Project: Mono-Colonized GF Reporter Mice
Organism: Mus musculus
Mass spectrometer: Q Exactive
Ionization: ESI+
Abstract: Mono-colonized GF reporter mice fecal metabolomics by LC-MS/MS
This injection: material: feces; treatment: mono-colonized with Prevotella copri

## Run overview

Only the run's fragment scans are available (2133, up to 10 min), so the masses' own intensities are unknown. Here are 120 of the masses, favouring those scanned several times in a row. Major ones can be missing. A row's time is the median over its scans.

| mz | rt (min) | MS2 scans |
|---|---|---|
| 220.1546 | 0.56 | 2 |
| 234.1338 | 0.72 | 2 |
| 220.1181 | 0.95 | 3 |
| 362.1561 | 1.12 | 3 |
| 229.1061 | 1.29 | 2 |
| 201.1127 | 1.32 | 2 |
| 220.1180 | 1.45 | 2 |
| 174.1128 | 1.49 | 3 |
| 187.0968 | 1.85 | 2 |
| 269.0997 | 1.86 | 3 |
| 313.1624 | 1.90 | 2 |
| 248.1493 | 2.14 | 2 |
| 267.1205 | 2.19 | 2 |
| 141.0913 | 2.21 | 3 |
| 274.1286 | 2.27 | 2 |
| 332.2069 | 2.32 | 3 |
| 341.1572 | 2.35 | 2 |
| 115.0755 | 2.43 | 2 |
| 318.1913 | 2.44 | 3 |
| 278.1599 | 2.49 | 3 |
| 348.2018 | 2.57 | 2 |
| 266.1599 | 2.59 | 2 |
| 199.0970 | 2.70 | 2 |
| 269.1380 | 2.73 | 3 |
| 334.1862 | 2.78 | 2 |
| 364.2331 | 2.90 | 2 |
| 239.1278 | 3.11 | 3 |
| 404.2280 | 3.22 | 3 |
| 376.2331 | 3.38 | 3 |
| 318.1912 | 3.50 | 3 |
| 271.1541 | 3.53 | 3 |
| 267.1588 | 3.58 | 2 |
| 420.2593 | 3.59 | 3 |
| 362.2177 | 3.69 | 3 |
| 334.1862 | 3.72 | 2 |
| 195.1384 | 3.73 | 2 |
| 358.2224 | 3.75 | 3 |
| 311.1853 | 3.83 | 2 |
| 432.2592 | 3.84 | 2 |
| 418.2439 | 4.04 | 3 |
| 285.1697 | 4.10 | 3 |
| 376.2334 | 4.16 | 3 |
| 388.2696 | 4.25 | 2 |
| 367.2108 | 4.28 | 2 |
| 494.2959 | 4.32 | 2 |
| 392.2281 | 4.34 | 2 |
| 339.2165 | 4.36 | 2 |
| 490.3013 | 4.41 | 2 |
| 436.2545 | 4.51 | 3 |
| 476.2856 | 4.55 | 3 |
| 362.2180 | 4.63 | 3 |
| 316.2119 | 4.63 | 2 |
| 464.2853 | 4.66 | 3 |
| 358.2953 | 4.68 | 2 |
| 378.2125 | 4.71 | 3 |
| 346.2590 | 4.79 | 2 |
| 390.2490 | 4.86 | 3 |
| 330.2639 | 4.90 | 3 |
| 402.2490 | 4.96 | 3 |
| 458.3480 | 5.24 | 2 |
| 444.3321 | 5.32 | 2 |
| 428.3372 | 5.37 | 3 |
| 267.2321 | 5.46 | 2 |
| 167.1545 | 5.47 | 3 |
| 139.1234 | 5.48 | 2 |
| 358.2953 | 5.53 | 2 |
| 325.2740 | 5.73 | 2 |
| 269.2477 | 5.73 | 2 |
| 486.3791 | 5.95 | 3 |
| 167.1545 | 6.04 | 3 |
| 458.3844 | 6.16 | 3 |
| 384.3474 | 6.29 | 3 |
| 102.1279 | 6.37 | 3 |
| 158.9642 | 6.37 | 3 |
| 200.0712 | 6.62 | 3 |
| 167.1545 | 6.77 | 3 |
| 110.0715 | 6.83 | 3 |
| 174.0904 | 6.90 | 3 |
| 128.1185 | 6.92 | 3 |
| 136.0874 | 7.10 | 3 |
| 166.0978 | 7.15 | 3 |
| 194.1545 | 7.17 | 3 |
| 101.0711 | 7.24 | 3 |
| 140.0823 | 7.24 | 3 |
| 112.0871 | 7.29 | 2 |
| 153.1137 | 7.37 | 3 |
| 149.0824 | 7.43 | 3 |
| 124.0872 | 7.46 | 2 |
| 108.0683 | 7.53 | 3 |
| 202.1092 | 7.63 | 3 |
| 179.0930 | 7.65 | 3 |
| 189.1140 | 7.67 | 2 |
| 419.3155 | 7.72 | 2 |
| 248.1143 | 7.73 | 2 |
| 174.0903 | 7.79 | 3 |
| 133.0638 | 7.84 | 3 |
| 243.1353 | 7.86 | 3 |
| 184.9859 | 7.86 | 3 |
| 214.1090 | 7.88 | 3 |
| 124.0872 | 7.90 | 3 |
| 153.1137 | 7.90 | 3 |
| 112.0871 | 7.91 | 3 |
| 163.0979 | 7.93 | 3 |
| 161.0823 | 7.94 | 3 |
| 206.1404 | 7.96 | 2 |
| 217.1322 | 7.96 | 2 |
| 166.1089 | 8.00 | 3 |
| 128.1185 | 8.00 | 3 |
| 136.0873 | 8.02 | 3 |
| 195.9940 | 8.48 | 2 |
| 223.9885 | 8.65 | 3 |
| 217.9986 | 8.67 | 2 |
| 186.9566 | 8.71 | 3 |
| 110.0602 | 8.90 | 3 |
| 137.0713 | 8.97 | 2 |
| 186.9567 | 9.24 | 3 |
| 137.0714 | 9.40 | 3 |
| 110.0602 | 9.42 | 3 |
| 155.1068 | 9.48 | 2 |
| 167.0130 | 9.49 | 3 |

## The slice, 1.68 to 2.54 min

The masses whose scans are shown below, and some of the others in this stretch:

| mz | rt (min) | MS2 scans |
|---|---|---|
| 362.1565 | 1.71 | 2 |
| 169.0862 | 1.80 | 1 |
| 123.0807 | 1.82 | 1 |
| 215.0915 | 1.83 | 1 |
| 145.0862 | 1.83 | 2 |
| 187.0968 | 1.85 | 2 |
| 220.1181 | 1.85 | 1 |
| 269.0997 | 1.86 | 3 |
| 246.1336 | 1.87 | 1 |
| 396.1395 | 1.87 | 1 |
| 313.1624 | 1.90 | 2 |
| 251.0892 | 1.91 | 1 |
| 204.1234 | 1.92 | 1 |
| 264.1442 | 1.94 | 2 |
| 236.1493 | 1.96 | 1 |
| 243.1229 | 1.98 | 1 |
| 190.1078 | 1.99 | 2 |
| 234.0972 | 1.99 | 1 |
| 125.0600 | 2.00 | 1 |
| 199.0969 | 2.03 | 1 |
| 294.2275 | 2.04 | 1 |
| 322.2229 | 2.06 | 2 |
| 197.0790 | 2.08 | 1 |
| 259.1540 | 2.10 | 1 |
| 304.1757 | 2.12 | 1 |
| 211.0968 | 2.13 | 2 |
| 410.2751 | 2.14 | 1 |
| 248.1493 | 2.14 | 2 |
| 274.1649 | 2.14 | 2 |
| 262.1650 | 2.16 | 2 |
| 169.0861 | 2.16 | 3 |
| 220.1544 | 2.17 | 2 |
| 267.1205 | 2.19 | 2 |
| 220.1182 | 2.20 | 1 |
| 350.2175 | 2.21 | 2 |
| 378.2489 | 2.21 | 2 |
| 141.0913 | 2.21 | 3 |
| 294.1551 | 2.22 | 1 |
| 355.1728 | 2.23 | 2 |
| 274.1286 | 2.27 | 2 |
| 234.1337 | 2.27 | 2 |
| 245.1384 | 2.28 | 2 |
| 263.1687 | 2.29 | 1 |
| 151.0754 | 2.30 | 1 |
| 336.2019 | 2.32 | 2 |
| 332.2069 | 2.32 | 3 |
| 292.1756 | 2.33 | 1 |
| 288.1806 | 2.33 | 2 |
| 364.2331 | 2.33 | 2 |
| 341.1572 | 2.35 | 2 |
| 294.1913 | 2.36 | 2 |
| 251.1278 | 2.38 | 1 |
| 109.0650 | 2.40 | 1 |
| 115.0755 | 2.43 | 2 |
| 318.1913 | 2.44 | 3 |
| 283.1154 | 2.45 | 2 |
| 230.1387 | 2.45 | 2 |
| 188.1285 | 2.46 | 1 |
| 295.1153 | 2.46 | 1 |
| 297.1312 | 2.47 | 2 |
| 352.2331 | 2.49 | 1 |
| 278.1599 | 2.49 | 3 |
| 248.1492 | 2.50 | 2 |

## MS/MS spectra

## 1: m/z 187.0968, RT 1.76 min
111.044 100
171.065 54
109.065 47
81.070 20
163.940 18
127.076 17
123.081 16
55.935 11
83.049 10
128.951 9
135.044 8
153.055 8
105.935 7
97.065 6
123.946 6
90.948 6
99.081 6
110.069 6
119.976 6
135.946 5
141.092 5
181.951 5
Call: The ion is C9H15O4+. Estimated probability 0.96.

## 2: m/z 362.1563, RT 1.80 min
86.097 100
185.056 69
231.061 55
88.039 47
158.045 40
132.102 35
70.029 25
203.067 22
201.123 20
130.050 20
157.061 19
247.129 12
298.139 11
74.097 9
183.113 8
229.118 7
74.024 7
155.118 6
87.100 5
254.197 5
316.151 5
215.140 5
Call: Assigned product ions: 231.061 C8H11N2O6+, 185.056 C7H9N2O4+, 86.097 C5H12N+. C14H24N3O8+; most likely C14H23N3O8 as [M+H]+. No structure assigned. Estimated probability 0.96.
Structure candidates for C14H23N3O8 [M+H]+, most likely first:
  0.12 Asp-Asp-Ile, CCC(C)C(NC(=O)C(CC(=O)O)NC(=O)C(N)CC(=O)O)C(=O)O
  0.11 Asp-Asp-Leu, CC(C)CC(NC(=O)C(CC(=O)O)NC(=O)C(N)CC(=O)O)C(=O)O
  0.77 none of these

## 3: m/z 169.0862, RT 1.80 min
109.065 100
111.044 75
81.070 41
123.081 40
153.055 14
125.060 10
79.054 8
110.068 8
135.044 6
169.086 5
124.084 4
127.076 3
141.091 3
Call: The ion is C9H13O3+. Estimated probability 1.00.

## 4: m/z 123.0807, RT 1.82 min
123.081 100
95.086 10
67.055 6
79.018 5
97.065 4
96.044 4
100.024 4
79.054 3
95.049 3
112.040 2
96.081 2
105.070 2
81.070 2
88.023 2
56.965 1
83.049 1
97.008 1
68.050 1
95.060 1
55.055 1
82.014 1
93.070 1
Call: Peaks explained: 95.086 C7H11+, 67.055 C5H7+. The ion is C8H11O+. Estimated probability 1.00.

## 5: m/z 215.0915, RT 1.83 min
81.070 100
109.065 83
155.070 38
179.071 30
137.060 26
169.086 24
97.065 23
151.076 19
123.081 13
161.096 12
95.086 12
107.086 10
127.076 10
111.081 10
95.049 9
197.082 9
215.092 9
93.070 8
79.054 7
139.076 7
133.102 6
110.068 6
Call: The ion is C10H15O5+. Estimated probability 1.00.

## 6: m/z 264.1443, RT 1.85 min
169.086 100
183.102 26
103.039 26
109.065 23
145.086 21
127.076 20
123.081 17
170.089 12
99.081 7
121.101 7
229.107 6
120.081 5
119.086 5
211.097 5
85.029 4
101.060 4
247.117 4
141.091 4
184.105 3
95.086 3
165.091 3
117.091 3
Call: The ion is C11H22NO6+. Estimated probability 0.99.

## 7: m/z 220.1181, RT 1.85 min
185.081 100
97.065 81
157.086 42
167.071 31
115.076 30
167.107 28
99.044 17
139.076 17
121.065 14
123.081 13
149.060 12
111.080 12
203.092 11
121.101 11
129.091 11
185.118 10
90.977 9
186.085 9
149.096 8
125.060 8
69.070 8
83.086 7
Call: C9H18NO5+; most likely C9H14O5 as [M+NH4]+. No structure assigned. Estimated probability 1.00.

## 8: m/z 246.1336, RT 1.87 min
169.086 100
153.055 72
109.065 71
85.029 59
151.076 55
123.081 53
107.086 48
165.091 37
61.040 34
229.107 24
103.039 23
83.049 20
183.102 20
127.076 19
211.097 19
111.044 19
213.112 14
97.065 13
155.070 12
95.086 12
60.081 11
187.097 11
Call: CAR 4:1;O, C11H19NO5, [M+H]+; acylcarnitine by its class-specific fragments. Only the carbons, unsaturation and extra oxygens of the chain are known.

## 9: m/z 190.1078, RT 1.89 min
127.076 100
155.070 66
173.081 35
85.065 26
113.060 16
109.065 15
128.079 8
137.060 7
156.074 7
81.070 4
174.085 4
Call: The ion is C8H16NO4+. Estimated probability 1.00.

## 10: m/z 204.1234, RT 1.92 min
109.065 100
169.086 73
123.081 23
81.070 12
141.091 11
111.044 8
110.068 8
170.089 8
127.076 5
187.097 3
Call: The ion is C9H18NO4+. Estimated probability 1.00. Class: Lactones.

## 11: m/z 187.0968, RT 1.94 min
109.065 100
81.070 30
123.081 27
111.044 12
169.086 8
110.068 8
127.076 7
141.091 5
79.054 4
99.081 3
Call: Peaks explained: 169.086 C9H13O3+, 111.044 C6H7O2+, 109.065 C7H9O+, 81.070 C6H9+. The ion is C9H15O4+. Estimated probability 1.00.

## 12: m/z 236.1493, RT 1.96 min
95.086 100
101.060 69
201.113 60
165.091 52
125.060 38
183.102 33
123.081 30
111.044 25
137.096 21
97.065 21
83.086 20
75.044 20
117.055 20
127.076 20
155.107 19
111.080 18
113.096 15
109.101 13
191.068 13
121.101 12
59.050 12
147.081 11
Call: Peaks explained: 201.113 C10H17O4+, 165.091 C10H13O2+, 101.060 C5H9O2+, 95.086 C7H11+. C10H22NO5+; most likely C10H18O5 as [M+NH4]+. No structure assigned. Estimated probability 0.95.

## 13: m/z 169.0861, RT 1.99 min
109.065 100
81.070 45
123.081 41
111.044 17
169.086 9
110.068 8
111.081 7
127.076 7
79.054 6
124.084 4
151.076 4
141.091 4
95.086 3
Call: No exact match. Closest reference: 4-hydroxy-3-methylbenzoic acid, Cc1cc(C(=O)O)ccc1O ([M+H]+ 153.0546), shifted by +16.0313 (+CH4). Likely C9H12O3, observed as [M+H]+. The link is tentative.

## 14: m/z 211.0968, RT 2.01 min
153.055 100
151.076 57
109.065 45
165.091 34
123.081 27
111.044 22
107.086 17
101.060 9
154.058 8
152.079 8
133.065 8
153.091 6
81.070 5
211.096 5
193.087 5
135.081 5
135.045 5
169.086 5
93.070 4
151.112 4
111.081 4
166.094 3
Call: The ion is C11H15O4+. Estimated probability 1.00.

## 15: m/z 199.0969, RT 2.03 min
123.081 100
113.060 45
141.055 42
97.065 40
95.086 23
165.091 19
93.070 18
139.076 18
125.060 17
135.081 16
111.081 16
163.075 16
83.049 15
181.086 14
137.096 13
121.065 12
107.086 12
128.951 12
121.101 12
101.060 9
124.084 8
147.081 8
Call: The ion is C10H15O4+. Estimated probability 1.00.

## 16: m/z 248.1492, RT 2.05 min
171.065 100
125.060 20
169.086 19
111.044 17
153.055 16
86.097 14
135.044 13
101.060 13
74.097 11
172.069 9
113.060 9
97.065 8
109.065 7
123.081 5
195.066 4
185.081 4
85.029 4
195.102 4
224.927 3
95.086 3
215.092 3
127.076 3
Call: Fragments: 171.065 C8H11O4+, 125.060 C7H9O2+. C11H22NO5+; most likely C11H18O5 as [M+NH4]+. No structure assigned. Estimated probability 0.92.

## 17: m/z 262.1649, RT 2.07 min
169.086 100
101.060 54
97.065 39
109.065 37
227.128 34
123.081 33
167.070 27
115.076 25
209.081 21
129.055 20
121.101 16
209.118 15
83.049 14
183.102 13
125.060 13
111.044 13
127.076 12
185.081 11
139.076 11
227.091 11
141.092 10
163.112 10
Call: C12H24NO5+; most likely C12H20O5 as [M+NH4]+. No structure assigned. Estimated probability 0.94.

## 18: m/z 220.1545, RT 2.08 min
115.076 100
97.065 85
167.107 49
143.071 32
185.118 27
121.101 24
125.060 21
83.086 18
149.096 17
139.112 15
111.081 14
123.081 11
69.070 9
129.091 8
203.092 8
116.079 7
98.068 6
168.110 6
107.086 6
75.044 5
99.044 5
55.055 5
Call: Fragments: 167.107 C10H15O2+, 143.071 C7H11O3+, 115.076 C6H11O2+, 97.065 C6H9O+. C10H22NO4+; most likely C10H18O4 as [M+NH4]+. No structure assigned. Estimated probability 0.98.

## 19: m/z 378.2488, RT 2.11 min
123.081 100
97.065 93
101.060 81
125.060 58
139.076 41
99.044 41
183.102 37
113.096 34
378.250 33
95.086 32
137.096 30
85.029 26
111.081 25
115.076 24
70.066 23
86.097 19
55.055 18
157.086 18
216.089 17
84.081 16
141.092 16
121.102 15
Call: The ion is C18H36NO7+. Estimated probability 0.98.

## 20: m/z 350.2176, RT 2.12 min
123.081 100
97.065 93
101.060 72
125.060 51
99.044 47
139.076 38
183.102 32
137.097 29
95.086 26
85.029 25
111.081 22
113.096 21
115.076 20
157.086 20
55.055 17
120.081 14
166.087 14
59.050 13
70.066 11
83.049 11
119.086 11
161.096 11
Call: C16H32NO7+; most likely C16H28O7 as [M+NH4]+. No structure assigned. Estimated probability 0.96.

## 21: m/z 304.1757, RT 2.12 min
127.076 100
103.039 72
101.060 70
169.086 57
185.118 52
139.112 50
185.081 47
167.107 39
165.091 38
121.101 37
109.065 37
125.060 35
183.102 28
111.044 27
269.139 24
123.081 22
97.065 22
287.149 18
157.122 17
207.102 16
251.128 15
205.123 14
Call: The ion is C14H26NO6+. Estimated probability 1.00.

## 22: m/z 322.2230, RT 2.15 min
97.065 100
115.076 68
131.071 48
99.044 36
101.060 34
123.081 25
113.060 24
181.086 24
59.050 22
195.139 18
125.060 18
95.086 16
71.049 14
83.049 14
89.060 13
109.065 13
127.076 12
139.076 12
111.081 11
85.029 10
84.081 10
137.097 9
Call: C15H32NO6+; most likely C15H28O6 as [M+NH4]+. No structure assigned. This scan alone may not settle the call. Estimated probability 0.81.

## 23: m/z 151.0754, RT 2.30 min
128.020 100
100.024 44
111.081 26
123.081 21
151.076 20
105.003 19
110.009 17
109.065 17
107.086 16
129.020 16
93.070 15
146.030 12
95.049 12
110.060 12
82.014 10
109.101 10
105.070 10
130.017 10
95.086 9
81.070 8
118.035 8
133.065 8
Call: Mass differences fit C2H2O to 109.065, CO2 to 107.086, CH2O2 to 105.070. The ion is C9H11O2+. Much of the strong signal is not assigned to this ion.

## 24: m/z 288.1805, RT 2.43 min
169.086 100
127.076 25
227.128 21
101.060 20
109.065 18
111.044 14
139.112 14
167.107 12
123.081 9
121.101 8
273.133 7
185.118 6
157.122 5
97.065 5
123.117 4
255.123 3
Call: Fragments: 227.128 C12H19O4+, 169.086 C9H13O3+, 127.076 C7H11O2+, 111.044 C6H7O2+, 109.065 C7H9O+, 101.060 C5H9O2+. C14H26NO5+; most likely C14H22O5 as [M+NH4]+. No structure assigned. Estimated probability 0.76.

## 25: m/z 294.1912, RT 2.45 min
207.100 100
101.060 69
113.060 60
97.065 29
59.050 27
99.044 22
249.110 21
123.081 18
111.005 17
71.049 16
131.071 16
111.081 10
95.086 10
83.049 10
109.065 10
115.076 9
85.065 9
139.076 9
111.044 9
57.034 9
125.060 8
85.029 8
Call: Peaks explained: 113.060 C6H9O2+, 101.060 C5H9O2+, 99.044 C5H7O2+, 97.065 C6H9O+, 71.049 C4H7O+, 59.050 C3H7O+. C13H28NO6+; most likely C13H24O6 as [M+NH4]+. No structure assigned. Estimated probability 0.75.

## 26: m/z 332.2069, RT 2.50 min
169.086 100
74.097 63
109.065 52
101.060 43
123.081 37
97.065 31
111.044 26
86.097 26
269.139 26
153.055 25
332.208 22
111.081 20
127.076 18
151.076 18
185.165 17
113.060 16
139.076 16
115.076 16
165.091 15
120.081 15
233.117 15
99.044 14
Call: Tentative composition C16H30NO6+. Another ion of the same compound would help confirm this. Estimated probability 0.70.

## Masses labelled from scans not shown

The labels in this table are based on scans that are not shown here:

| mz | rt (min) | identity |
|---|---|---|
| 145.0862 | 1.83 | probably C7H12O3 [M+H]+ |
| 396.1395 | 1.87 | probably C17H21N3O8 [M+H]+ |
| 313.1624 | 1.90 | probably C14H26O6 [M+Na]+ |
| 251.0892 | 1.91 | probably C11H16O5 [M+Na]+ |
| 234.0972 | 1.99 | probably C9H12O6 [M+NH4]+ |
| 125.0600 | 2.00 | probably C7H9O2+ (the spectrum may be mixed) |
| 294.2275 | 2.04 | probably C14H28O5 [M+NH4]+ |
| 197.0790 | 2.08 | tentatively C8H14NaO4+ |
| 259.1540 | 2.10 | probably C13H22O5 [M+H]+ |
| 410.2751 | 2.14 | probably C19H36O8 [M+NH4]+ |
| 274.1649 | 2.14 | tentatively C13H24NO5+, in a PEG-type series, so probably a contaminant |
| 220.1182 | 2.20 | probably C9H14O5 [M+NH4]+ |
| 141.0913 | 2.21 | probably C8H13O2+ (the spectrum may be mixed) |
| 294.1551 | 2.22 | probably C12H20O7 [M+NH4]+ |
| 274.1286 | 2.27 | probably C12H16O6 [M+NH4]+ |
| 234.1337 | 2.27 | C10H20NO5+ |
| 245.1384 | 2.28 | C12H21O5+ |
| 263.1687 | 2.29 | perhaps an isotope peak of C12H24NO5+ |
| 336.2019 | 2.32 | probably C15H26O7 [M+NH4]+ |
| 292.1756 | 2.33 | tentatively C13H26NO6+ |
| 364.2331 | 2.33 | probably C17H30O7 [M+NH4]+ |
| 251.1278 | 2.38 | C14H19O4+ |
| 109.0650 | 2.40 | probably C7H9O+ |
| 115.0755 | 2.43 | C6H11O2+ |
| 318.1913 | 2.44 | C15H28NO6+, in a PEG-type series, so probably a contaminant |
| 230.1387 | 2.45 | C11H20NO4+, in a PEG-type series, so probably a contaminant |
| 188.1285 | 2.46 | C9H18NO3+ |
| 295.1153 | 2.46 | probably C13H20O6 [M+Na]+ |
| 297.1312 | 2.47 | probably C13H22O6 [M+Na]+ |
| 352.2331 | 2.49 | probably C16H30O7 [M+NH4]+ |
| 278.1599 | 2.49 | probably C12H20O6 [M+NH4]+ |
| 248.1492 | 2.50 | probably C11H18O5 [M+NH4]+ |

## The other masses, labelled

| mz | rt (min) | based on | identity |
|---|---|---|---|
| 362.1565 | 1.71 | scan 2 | probably C14H23N3O8 [M+H]+ |
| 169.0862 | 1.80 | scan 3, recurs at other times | C9H13O3+ (perhaps background, or a peak's tail) |
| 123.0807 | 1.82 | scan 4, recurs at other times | C8H11O+ (perhaps background, or a peak's tail) |
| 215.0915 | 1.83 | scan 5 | C10H15O5+ |
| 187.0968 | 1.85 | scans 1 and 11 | C9H15O4+ |
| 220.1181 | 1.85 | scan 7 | probably C9H14O5 [M+NH4]+ |
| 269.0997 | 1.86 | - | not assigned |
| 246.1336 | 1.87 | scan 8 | CAR 4:1;O, C11H19NO5 [M+H]+ |
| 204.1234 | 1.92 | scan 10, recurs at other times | C9H18NO4+ (perhaps background, or a peak's tail) |
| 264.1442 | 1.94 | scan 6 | C11H22NO6+ |
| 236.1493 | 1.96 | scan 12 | probably C10H18O5 [M+NH4]+ |
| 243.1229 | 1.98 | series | probably an ethoxylated polymer, one of a series with steps of C2H4O |
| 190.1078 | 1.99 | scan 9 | C8H16NO4+ |
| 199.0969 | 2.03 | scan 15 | C10H15O4+, in a PEG-type series, so probably a contaminant |
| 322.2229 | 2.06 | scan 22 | probably C15H28O6 [M+NH4]+ |
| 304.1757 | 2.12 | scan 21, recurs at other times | C14H26NO6+ (perhaps background, or a peak's tail) |
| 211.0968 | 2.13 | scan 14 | C11H15O4+ |
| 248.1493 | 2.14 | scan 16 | probably C11H18O5 [M+NH4]+ |
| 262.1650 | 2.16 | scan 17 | probably C12H20O5 [M+NH4]+ |
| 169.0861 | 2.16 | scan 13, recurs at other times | probably C9H12O3 [M+H]+ (perhaps background, or a peak's tail) |
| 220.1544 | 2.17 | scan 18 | probably C10H18O4 [M+NH4]+ |
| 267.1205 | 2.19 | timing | probably [M+Na]+ of the molecule that gives 262.1650 (C12H20O5) |
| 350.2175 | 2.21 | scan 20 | probably C16H28O7 [M+NH4]+ |
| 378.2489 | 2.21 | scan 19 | C18H36NO7+ |
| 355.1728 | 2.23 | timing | probably [M+Na]+ of the molecule that gives 350.2175 (C16H28O7) |
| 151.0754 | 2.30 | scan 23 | probably C9H11O2+ (the spectrum may be mixed) |
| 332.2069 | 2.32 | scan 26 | tentatively C16H30NO6+ |
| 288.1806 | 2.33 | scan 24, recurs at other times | probably C14H22O5 [M+NH4]+ (perhaps background, or a peak's tail) |
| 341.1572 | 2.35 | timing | probably [M+Na]+ of the molecule that gives 336.2019 (C15H26O7) |
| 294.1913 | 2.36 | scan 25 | probably C13H24O6 [M+NH4]+ |
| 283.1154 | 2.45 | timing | probably [M+Na]+ of the molecule that gives 278.1599 (C12H20O6) |

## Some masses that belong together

- At 2.16 min, 2 masses probably come from one molecule, C12H20O5: 262.1650 [M+NH4]+ and 267.1205 [M+Na]+.
- At 2.21 min, 2 masses probably come from one molecule, C16H28O7: 350.2175 [M+NH4]+ and 355.1728 [M+Na]+.
- At 2.32 min, 2 masses probably come from one molecule, C15H26O7: 336.2019 [M+NH4]+ and 341.1572 [M+Na]+.
- At 2.49 min, 2 masses probably come from one molecule, C12H20O6: 278.1599 [M+NH4]+ and 283.1154 [M+Na]+.